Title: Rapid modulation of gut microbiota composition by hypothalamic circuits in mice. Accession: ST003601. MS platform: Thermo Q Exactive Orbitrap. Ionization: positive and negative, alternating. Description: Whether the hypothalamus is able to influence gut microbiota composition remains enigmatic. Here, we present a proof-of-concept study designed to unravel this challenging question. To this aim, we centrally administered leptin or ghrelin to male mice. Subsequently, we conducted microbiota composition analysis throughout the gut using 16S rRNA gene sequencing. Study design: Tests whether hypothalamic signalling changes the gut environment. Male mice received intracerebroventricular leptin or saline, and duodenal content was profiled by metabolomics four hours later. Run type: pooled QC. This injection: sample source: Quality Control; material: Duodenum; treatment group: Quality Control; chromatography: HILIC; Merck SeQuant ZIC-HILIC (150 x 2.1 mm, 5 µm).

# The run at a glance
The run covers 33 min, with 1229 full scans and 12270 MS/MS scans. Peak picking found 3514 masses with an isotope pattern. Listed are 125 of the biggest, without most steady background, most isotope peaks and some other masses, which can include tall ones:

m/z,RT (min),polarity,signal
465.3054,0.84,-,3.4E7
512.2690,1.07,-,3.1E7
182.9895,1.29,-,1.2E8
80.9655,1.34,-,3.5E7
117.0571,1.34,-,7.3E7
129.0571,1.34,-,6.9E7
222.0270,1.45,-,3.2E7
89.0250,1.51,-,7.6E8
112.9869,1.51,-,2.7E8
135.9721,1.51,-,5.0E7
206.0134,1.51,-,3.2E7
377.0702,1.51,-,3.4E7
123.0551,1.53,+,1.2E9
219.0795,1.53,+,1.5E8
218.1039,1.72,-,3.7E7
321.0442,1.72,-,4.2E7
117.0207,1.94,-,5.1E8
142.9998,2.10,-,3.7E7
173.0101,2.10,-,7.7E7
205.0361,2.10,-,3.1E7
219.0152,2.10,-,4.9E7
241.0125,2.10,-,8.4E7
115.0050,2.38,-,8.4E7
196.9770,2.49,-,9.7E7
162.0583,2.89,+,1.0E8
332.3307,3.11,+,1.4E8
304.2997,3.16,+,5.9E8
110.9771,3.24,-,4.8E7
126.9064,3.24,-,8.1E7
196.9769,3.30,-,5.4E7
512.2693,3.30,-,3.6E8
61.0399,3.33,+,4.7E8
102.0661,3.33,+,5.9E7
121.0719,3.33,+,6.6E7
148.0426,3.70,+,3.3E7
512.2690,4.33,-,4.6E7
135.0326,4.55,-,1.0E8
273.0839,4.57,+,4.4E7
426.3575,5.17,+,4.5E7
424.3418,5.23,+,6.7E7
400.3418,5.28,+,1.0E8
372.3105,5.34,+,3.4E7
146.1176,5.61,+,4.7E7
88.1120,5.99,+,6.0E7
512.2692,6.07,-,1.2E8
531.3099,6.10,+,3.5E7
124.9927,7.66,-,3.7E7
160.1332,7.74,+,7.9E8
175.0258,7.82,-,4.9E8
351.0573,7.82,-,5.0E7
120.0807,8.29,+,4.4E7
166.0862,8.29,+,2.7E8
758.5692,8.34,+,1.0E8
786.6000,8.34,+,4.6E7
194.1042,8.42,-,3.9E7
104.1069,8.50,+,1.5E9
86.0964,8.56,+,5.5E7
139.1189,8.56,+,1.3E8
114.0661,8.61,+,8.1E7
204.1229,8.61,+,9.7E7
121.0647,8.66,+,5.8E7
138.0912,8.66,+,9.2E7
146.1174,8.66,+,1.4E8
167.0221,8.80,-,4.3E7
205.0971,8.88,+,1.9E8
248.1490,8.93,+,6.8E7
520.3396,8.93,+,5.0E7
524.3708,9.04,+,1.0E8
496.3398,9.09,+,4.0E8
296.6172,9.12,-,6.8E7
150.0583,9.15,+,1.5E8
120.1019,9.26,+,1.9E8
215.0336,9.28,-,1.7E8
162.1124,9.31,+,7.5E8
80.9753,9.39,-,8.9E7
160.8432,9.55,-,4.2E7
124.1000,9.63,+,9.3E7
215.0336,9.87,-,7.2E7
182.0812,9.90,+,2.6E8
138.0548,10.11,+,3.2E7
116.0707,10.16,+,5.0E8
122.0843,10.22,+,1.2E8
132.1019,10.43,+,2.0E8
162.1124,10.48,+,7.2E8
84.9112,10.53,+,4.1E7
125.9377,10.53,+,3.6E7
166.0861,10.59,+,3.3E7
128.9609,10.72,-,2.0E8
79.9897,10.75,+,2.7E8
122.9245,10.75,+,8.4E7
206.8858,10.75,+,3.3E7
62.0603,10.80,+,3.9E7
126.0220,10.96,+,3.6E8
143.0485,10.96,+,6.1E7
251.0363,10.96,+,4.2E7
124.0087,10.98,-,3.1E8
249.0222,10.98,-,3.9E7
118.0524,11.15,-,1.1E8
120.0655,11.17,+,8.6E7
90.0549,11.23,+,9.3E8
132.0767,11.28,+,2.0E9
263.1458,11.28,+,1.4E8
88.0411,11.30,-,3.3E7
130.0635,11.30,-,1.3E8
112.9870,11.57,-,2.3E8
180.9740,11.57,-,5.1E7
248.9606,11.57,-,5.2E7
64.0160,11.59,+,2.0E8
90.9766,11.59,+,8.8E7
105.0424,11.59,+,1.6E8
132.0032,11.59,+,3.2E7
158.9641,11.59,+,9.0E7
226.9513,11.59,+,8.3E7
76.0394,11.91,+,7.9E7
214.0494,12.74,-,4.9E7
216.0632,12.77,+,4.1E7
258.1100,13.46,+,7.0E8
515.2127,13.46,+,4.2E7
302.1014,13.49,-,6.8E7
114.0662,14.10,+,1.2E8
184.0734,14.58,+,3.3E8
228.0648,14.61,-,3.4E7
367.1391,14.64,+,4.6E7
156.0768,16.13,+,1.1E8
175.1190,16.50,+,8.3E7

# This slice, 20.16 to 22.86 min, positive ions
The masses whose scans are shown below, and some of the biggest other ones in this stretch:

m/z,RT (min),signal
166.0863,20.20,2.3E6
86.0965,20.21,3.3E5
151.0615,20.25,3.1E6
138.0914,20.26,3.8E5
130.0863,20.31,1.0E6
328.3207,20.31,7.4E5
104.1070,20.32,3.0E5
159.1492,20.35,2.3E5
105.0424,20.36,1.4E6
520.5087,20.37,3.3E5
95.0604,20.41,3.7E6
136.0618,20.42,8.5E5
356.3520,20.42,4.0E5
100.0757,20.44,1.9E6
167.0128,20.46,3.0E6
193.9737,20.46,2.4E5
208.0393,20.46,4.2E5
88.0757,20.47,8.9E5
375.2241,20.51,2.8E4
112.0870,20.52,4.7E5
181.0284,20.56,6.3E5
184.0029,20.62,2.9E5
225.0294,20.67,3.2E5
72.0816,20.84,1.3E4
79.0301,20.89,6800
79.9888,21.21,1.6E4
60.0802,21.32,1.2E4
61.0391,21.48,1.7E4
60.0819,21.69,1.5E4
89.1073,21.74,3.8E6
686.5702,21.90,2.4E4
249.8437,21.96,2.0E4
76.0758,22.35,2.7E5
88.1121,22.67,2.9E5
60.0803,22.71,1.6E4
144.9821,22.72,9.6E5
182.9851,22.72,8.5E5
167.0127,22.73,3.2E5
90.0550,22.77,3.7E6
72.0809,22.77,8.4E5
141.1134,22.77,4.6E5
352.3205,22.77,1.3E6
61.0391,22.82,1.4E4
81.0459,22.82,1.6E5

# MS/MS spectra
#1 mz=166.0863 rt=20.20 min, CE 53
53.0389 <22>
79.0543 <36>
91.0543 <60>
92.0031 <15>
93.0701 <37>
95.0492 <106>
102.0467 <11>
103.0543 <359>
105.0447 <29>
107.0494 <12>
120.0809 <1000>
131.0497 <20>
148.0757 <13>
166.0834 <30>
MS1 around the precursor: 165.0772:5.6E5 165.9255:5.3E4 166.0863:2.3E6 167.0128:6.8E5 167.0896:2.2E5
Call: Phenylalanine, C9H11NO2, [M+H]+, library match (level 2). SMILES NC(Cc1ccccc1)C(=O)O.
Fragment ions: m/z 120.0809 C8H10N+ phenylalanine immonium; m/z 107.0494 C7H7O+ (C2H5NO lost); m/z 103.0543 C8H7+ (CH5NO2 lost); m/z 95.0492 C6H7O+ (C3H5NO lost); m/z 93.0701 C7H9+ (piece *Cc1ccccc1); m/z 91.0543 C7H7+ benzyl/tropylium; m/z 79.0543 C6H7+ (piece *c1ccccc1); m/z 53.0389 C4H5+

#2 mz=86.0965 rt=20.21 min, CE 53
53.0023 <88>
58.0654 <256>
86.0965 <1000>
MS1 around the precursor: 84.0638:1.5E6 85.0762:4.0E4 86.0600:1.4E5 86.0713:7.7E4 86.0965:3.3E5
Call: Ion formula C5H12N+; adduct and structure open. May be an in-source fragment.
Fragment ions: m/z 86.0965 precursor; m/z 58.0654 C3H8N+ (C2H4 lost)

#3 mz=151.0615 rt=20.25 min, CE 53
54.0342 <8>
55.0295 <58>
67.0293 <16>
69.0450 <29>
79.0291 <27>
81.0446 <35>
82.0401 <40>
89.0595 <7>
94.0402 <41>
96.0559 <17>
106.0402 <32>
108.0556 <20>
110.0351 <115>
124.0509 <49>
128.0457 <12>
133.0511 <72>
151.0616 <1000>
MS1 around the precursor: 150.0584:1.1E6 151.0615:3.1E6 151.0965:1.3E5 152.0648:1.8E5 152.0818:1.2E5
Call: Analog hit: Hypoxanthine | O=c1[nH]cnc2[nH]cnc12 | [M+H]+ | delta +14.0157 | +CH2. (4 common, 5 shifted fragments) That gives C6H6N4O ([M+H]+). Treat the relationship as a lead only.
Fragment ions: m/z 151.0616 precursor; m/z 133.0511 C6H5N4+ (H2O lost); m/z 124.0509 C5H6N3O+ (HCN lost); m/z 110.0351 C4H4N3O+ (C2H3N lost); m/z 108.0556 C5H6N3+ (HNCO lost); m/z 106.0402 C5H4N3+ (CH3NO lost); m/z 96.0559 C4H6N3+ (C2HNO lost); m/z 94.0402 C4H4N3+ (C2H3NO lost); m/z 82.0401 C3H4N3+ (C3H3NO lost); m/z 81.0446 C4H5N2+ (C2H2N2O lost); m/z 79.0291 C4H3N2+ (C2H4N2O lost); m/z 69.0450 C3H5N2+ (C3H2N2O lost); m/z 67.0293 C3H3N2+ (C3H4N2O lost); m/z 55.0295 C2H3N2+ (C4H4N2O lost); m/z 54.0342 C3H4N+ (C3H3N3O lost)

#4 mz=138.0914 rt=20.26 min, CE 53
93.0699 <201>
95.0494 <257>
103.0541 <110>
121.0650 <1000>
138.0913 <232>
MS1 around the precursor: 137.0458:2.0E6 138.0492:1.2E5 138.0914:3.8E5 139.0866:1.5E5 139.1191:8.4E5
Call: Ion formula C8H12NO+; adduct and structure open. Likely class: Benzene and substituted derivatives.
Fragment ions: m/z 138.0913 precursor; m/z 121.0650 C8H9O+ (NH3 lost); m/z 103.0541 C8H7+ (H2O + NH3 lost); m/z 95.0494 C6H7O+ (C2H5N lost); m/z 93.0699 C7H9+ (CH3NO lost)

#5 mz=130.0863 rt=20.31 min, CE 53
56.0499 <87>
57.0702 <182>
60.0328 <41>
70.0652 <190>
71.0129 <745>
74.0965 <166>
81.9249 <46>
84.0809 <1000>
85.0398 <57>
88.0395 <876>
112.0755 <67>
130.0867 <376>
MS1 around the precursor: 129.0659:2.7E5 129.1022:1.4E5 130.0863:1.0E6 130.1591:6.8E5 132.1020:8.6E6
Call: C6H12NO2+; most likely C6H11NO2 as [M+H]+. No structure assigned.
Ranked candidates for C6H11NO2 [M+H]+: Pipecolic acid, O=C(O)C1CCCCN1: 34%; 2-iminohexanoic acid, CCCCC(=N)C(=O)O: 4%; not listed: 62%
Fragment ions: m/z 130.0867 precursor; m/z 112.0755 C6H10NO+ (H2O lost); m/z 88.0395 C3H6NO2+ (C3H6 lost); m/z 84.0809 C5H10N+ (CH2O2 lost); m/z 74.0965 C4H12N+ (C2O2 lost); m/z 71.0129 C3H3O2+ (C3H9N lost); m/z 70.0652 C4H8N+ (C2H4O2 lost); m/z 57.0702 C4H9+ (C2H3NO2 lost); m/z 56.0499 C3H6N+ (C3H6O2 lost)

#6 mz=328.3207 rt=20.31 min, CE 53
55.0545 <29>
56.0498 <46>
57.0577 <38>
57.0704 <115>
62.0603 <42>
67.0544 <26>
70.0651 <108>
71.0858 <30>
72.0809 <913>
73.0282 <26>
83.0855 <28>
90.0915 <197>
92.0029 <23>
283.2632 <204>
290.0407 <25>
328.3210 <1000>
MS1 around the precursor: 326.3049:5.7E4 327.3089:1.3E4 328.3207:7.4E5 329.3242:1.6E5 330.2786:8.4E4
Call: C20H42NO2+; most likely C20H41NO2 as [M+H]+. No structure assigned. Likely class: Fatty Acyls.
Ranked candidates for C20H41NO2 [M+H]+: 2-(dimethylamino)ethyl hexadecanoate, CCCCCCCCCCCCCCCC(=O)OCCN(C)C: 16%; 1-(dimethylamino)ethyl hexadecanoate, CCCCCCCCCCCCCCCC(=O)OC(C)N(C)C: 9%; not listed: 75%
Fragment ions: m/z 328.3210 precursor; m/z 283.2632 C18H35O2+ (C2H7N lost); m/z 90.0915 C4H12NO+; m/z 72.0809 C4H10N+; m/z 70.0651 C4H8N+; m/z 62.0603 C2H8NO+; m/z 57.0704 C4H9+; m/z 56.0498 C3H6N+

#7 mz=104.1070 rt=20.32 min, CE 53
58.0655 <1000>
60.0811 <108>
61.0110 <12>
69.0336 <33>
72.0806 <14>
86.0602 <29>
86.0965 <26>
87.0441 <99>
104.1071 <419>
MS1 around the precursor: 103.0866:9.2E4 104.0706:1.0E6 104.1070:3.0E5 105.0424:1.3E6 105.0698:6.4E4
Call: Ion formula C5H14NO+; adduct and structure open. Likely class: Organonitrogen compounds.
Fragment ions: m/z 104.1071 precursor; m/z 60.0811 C3H10N+ (C2H4O lost); m/z 58.0655 C3H8N+ (C2H6O lost)

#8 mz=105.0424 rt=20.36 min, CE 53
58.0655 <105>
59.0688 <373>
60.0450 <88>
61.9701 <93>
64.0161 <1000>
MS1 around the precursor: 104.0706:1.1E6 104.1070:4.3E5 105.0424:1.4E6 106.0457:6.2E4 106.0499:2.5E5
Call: Ion formula C4H6N2Na+; adduct and structure open. This ion alone may not settle the call.
Fragment ions: m/z 64.0161 C2H3NNa+ (C2H3N lost)

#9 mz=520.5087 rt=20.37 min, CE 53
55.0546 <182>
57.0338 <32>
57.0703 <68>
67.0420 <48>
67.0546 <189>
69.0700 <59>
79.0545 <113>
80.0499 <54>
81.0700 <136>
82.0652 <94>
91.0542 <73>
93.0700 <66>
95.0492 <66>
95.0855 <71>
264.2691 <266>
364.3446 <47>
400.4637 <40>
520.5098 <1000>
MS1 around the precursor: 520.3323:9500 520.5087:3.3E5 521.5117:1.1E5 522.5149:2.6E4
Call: The fragments point to ceramide: Cer 18:1;O2/16:0, C34H67NO3, [M+H-H2O]+.
Fragment ions: m/z 520.5098 precursor; m/z 264.2691 C18H34N+; m/z 95.0855 C7H11+; m/z 95.0492 C6H7O+; m/z 93.0700 C7H9+; m/z 91.0542 C7H7+; m/z 82.0652 C5H8N+; m/z 81.0700 C6H9+; m/z 80.0499 C5H6N+; m/z 79.0545 C6H7+; m/z 69.0700 C5H9+; m/z 67.0546 C5H7+; m/z 57.0703 C4H9+; m/z 57.0338 C3H5O+; m/z 55.0546 C4H7+

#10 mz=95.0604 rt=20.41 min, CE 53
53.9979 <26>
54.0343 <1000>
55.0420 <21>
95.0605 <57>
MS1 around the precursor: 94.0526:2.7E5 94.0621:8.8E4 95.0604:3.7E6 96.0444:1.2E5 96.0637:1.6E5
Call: Ion formula C5H7N2+; adduct and structure open.
Fragment ions: m/z 95.0605 precursor; m/z 54.0343 C3H4N+ (C2H3N lost)

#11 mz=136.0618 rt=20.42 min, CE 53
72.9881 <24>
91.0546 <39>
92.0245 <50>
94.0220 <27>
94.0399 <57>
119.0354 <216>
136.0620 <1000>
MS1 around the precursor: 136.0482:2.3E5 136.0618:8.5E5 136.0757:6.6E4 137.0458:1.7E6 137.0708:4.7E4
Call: Ion formula C5H6N5+; adduct and structure open. Likely class: Imidazopyrimidines.
Fragment ions: m/z 136.0620 precursor; m/z 119.0354 C5H3N4+ (NH3 lost); m/z 94.0399 C4H4N3+ (CH2N2 lost); m/z 92.0245 C4H2N3+ (CH4N2 lost)

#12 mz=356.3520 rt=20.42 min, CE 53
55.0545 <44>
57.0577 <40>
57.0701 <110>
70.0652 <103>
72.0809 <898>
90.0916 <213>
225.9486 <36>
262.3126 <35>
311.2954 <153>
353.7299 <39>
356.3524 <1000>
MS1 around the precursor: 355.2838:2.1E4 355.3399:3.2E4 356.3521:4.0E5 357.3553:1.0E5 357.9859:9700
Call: C22H46NO2+; most likely C22H45NO2 as [M+H]+. No structure assigned.
Ranked candidates for C22H45NO2 [M+H]+: 2-(dimethylamino)ethyl octadecanoate, CCCCCCCCCCCCCCCCCC(=O)OCCN(C)C: 28%; 1-(dimethylamino)ethyl octadecanoate, CCCCCCCCCCCCCCCCCC(=O)OC(C)N(C)C: 4%; not listed: 68%
Fragment ions: m/z 356.3524 precursor; m/z 311.2954 C20H39O2+ (C2H7N lost); m/z 90.0916 C4H12NO+; m/z 72.0809 C4H10N+; m/z 70.0652 C4H8N+; m/z 57.0701 C4H9+; m/z 55.0545 C4H7+

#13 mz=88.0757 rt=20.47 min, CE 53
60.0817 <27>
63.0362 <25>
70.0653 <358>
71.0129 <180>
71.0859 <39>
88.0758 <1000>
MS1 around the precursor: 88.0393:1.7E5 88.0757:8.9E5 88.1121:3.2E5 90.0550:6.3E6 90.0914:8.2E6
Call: C4H10NO+; most likely C4H9NO as [M+H]+. No structure assigned.
Ranked candidates for C4H9NO [M+H]+: 2-(1-Aziridinyl)ethanol, OCCN1CC1: 10%; Morpholine, C1COCCN1: 5%; pyrrolidin-3-ol, OC1CCNC1: 4%; not listed: 81%
Fragment ions: m/z 88.0758 precursor; m/z 70.0653 C4H8N+ (H2O lost); m/z 60.0817 C3H10N+ (CO lost)

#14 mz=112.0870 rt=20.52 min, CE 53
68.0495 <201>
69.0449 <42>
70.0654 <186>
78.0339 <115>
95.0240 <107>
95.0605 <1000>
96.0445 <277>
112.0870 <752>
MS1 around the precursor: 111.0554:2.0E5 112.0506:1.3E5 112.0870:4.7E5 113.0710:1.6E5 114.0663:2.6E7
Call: Ion formula C5H10N3+; adduct and structure open. May be an in-source fragment.
Fragment ions: m/z 112.0870 precursor; m/z 95.0605 C5H7N2+ (NH3 lost); m/z 70.0654 C4H8N+ (CH2N2 lost); m/z 69.0449 C3H5N2+ (C2H5N lost); m/z 68.0495 C4H6N+ (CH4N2 lost)

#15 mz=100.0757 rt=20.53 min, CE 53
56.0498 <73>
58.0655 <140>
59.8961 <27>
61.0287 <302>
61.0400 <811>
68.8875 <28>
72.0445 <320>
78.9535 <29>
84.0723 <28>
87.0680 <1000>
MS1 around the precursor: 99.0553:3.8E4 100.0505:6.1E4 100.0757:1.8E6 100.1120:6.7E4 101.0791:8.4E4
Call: Ion formula C5H10NO+; adduct and structure open.
Fragment ions: m/z 72.0445 C3H6NO+ (C2H4 lost); m/z 58.0655 C3H8N+ (C2H2O lost); m/z 56.0498 C3H6N+ (C2H4O lost)

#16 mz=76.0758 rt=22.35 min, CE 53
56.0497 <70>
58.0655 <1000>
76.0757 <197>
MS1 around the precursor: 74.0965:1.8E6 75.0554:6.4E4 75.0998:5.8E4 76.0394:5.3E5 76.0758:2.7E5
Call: [M+H]+ of C3H9NO, probably N-Methylethanolamine, CNCCO. Likely class: Organonitrogen compounds. The spectrum may be mixed.
Ranked candidates for C3H9NO [M+H]+: N-Methylethanolamine, CNCCO: 74%; Trimethylamine N-oxide, C[N+](C)(C)[O-]: 4%; not listed: 22%
Fragment ions: m/z 76.0757 precursor; m/z 58.0655 C3H8N+ (H2O lost)

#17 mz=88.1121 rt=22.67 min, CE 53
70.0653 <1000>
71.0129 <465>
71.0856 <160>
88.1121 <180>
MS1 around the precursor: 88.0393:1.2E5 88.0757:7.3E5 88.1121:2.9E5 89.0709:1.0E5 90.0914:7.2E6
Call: Ion formula C5H14N+; adduct and structure open. The spectrum may be mixed.

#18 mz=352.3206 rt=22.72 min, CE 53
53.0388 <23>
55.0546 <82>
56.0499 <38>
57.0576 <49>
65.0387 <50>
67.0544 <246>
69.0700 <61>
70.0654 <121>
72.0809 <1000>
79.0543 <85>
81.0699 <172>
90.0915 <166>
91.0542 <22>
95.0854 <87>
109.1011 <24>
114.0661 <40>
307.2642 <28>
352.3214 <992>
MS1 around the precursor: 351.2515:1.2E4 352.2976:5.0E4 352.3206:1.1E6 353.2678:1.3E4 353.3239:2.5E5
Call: Tentatively 2-(dimethylamino)ethyl (9Z,12Z)-octadeca-9,12-dienoate, CCCCCC=CCC=CCCCCCCCC(=O)OCCN(C)C or a related isomer (C22H41NO2, [M+H]+). Likely class: Fatty Acyls.
Fragment ions: m/z 352.3214 precursor; m/z 95.0854 C7H11+; m/z 90.0915 C4H12NO+; m/z 81.0699 C6H9+; m/z 79.0543 C6H7+; m/z 72.0809 C4H10N+; m/z 70.0654 C4H8N+; m/z 69.0700 C5H9+; m/z 67.0544 C5H7+; m/z 65.0387 C5H5+; m/z 55.0546 C4H7+

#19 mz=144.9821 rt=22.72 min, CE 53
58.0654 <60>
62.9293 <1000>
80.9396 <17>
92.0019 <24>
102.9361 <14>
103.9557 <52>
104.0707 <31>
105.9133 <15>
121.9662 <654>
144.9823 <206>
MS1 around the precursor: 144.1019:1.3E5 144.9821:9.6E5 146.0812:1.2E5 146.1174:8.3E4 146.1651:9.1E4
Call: Reads as inorganic or metal-containing ion.

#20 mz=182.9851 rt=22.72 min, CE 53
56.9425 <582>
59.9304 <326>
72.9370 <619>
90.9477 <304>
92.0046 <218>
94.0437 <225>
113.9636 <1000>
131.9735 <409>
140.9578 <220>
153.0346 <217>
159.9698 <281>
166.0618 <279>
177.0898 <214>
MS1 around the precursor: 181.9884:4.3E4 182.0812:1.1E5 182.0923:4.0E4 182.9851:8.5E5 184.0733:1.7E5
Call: Reads as inorganic or metal-containing ion.

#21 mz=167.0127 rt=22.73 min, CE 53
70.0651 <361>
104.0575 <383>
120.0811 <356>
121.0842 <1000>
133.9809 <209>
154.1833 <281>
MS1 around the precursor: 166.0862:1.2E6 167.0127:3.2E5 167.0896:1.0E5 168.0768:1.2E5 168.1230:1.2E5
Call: No confident match or formula.

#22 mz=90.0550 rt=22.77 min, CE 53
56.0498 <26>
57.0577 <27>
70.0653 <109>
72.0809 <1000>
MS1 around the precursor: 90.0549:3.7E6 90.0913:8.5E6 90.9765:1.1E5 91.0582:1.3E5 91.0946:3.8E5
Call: Ion formula C3H8NO2+; adduct and structure open. Much of the strong signal is not assigned to this ion. The spectrum may be mixed.

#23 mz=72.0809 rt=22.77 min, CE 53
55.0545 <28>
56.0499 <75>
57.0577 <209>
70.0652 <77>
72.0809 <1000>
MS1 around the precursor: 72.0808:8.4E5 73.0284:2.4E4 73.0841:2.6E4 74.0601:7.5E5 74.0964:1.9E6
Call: Ion formula C4H10N+; adduct and structure open.
Fragment ions: m/z 72.0809 precursor; m/z 56.0499 C3H6N+ (CH4 lost); m/z 55.0545 C4H7+ (NH3 lost)

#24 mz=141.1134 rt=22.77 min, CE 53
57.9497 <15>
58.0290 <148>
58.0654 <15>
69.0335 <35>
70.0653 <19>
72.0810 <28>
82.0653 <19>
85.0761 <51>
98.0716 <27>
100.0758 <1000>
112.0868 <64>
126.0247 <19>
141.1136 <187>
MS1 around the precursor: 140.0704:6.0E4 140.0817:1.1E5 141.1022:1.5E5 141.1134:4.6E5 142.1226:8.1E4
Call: Ion formula C6H13N4+; adduct and structure open.

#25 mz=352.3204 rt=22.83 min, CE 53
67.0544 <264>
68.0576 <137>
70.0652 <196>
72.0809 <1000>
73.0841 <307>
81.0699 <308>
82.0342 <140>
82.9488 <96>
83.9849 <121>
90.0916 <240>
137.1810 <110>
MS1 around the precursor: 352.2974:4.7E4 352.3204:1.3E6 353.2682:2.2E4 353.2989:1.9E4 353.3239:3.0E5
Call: Tentatively 2-(dimethylamino)ethyl (9Z,12Z)-octadeca-9,12-dienoate, CCCCCC=CCC=CCCCCCCCC(=O)OCCN(C)C or a related isomer (C22H41NO2, [M+H]+). Likely class: Fatty Acyls.
Ranked candidates for C22H41NO2 [M+H]+: 2-(dimethylamino)ethyl (9Z,12Z)-octadeca-9,12-dienoate, CCCCCC=CCC=CCCCCCCCC(=O)OCCN(C)C: 27%; CCCCCC=CCC=CCCCCCCCC(=O)OC(C)N(C)C (in silico): 4%; not listed: 69%
Fragment ions: m/z 90.0916 C4H12NO+; m/z 81.0699 C6H9+; m/z 72.0809 C4H10N+; m/z 70.0652 C4H8N+; m/z 67.0544 C5H7+

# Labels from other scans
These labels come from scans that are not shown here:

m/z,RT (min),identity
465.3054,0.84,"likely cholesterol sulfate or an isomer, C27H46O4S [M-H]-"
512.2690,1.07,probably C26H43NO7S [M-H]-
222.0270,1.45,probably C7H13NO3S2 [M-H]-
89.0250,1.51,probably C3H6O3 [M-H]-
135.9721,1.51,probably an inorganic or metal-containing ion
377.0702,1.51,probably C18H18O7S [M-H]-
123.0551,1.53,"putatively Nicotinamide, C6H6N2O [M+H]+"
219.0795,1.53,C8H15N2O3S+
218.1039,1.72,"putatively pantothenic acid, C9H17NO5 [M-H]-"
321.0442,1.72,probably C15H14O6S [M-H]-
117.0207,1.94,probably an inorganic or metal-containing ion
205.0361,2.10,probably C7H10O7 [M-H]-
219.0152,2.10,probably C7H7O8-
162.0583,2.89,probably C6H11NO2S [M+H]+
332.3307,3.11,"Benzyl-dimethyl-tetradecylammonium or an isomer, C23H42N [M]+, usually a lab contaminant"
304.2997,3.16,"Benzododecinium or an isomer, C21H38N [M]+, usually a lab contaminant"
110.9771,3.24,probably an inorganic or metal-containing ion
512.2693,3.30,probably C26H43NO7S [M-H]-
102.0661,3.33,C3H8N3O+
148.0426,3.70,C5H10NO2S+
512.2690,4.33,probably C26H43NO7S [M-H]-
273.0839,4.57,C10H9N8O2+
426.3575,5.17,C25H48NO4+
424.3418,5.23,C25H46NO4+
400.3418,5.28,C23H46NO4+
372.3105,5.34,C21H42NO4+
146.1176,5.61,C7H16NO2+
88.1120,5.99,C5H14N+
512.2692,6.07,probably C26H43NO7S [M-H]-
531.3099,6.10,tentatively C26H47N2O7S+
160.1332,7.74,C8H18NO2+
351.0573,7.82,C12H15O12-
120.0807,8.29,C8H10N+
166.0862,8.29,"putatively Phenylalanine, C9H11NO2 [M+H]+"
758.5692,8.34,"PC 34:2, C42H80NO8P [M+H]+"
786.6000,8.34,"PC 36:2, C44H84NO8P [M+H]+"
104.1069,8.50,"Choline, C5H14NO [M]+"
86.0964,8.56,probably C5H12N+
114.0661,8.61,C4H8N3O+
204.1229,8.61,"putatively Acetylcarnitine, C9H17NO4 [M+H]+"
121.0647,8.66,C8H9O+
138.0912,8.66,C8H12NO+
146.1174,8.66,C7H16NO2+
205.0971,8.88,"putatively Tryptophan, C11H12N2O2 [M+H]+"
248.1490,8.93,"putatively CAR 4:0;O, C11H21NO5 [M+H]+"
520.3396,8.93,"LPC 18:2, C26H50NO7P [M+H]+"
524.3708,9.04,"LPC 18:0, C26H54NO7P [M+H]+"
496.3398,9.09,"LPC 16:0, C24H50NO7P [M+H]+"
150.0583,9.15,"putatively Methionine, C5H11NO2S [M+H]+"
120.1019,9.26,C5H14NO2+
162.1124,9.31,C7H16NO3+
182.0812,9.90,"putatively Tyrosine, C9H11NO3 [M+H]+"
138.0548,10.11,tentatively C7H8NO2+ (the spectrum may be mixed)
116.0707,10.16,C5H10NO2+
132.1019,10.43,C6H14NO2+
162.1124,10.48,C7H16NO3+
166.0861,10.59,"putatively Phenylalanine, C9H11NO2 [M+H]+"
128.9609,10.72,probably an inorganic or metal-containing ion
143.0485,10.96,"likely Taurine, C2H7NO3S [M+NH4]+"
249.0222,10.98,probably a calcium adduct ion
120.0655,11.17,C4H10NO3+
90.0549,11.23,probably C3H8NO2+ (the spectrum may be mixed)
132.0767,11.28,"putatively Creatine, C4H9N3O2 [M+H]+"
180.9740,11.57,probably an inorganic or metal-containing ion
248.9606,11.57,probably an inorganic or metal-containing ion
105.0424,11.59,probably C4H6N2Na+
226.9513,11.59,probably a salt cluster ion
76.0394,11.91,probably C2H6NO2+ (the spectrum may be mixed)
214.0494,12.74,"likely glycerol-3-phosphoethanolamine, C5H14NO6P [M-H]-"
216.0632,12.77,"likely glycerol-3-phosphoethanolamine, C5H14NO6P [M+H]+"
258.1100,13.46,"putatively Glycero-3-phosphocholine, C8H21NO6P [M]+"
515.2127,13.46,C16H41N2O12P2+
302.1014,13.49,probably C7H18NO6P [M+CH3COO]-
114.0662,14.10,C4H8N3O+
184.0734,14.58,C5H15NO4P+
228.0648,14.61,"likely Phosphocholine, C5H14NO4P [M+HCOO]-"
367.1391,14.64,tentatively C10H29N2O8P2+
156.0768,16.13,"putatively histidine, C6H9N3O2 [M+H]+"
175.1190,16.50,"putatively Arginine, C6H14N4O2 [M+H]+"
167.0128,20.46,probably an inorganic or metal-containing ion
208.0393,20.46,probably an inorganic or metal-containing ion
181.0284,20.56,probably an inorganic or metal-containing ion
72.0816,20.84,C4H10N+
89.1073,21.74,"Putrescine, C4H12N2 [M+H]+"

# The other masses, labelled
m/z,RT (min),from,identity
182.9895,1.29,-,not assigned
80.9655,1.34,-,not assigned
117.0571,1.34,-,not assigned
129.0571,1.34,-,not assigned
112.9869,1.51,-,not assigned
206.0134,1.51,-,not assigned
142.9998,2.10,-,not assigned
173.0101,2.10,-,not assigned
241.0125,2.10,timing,probably [M+Cl]- of the molecule that gives 205.0361 (C7H10O7)
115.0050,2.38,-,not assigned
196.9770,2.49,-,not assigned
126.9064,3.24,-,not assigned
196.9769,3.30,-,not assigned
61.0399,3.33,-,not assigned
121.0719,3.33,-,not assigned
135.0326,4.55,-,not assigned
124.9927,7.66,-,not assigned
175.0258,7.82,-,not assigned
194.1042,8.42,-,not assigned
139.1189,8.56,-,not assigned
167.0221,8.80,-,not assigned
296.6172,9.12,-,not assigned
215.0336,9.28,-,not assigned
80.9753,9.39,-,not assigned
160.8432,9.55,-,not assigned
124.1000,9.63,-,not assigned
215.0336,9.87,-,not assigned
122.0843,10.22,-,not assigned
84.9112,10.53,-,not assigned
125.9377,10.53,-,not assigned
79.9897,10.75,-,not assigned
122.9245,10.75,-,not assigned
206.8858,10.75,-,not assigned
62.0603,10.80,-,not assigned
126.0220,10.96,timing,probably [M+H]+ of the molecule that gives 143.0485 (likely Taurine)
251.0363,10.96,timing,probably [2M+H]+ of the molecule that gives 143.0485 (likely Taurine)
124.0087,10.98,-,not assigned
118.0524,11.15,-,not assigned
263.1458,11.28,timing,probably [2M+H]+ of the molecule that gives 132.0767 (putatively Creatine)
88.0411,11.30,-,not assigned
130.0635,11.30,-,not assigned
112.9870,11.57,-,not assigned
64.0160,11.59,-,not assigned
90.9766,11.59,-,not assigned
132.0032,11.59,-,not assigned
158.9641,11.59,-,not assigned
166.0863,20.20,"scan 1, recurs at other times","putatively Phenylalanine, C9H11NO2 [M+H]+ (perhaps background, or a peak's tail)"
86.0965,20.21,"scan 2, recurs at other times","C5H12N+ (perhaps background, or a peak's tail)"
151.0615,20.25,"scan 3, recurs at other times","probably C6H6N4O [M+H]+ (perhaps background, or a peak's tail)"
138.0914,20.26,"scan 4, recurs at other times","C8H12NO+ (perhaps background, or a peak's tail)"
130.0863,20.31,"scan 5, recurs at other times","probably C6H11NO2 [M+H]+ (perhaps background, or a peak's tail)"
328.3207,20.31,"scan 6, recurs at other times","probably C20H41NO2 [M+H]+ (perhaps background, or a peak's tail)"
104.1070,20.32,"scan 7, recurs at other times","C5H14NO+ (perhaps background, or a peak's tail)"
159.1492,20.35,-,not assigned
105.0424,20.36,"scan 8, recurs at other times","probably C4H6N2Na+ (perhaps background, or a peak's tail)"
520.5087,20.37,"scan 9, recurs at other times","Cer 18:1;O2/16:0, C34H67NO3 [M+H-H2O]+ (perhaps background, or a peak's tail)"
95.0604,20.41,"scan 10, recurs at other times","C5H7N2+ (perhaps background, or a peak's tail)"
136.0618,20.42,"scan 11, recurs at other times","C5H6N5+ (perhaps background, or a peak's tail)"
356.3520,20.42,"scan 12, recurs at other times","probably C22H45NO2 [M+H]+ (perhaps background, or a peak's tail)"
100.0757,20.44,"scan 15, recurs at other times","C5H10NO+ (perhaps background, or a peak's tail)"
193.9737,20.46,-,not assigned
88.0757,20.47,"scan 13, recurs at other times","probably C4H9NO [M+H]+ (perhaps background, or a peak's tail)"
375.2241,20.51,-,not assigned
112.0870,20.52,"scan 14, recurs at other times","C5H10N3+ (perhaps background, or a peak's tail)"
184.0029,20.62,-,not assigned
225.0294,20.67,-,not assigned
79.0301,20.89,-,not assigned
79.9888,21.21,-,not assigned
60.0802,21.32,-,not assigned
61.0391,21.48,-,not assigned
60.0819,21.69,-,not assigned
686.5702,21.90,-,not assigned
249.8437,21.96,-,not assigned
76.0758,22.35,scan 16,"likely N-Methylethanolamine, C3H9NO [M+H]+ (the spectrum may be mixed)"
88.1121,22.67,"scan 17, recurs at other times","probably C5H14N+ (the spectrum may be mixed) (perhaps background, or a peak's tail)"
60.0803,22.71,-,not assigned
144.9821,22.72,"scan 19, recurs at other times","probably an inorganic or metal-containing ion (perhaps background, or a peak's tail)"
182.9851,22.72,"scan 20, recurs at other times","probably an inorganic or metal-containing ion (perhaps background, or a peak's tail)"
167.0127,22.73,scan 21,not assigned
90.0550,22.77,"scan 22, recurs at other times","probably C3H8NO2+ (the spectrum may be mixed) (perhaps background, or a peak's tail)"
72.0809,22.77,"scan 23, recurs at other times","C4H10N+ (perhaps background, or a peak's tail)"
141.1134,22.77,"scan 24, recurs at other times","probably C6H13N4+ (perhaps background, or a peak's tail)"
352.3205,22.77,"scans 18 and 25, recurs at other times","tentatively 2-(dimethylamino)ethyl (9Z,12Z)-octadeca-9,12-dienoate or an isomer, C22H41NO2 [M+H]+ (perhaps background, or a peak's tail)"
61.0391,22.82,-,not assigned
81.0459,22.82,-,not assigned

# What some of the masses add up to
- At 2.10 min, 2 masses probably come from one molecule, C7H10O7: 205.0361 [M-H]- and 241.0125 [M+Cl]-.
- At 10.96 min, 3 masses probably come from one molecule, likely Taurine (C2H7NO3S): 143.0485 [M+NH4]+, 126.0220 [M+H]+ and 251.0363 [2M+H]+.
- At 11.28 min, 2 masses probably come from one molecule, putatively Creatine (C4H9N3O2): 132.0767 [M+H]+ and 263.1458 [2M+H]+.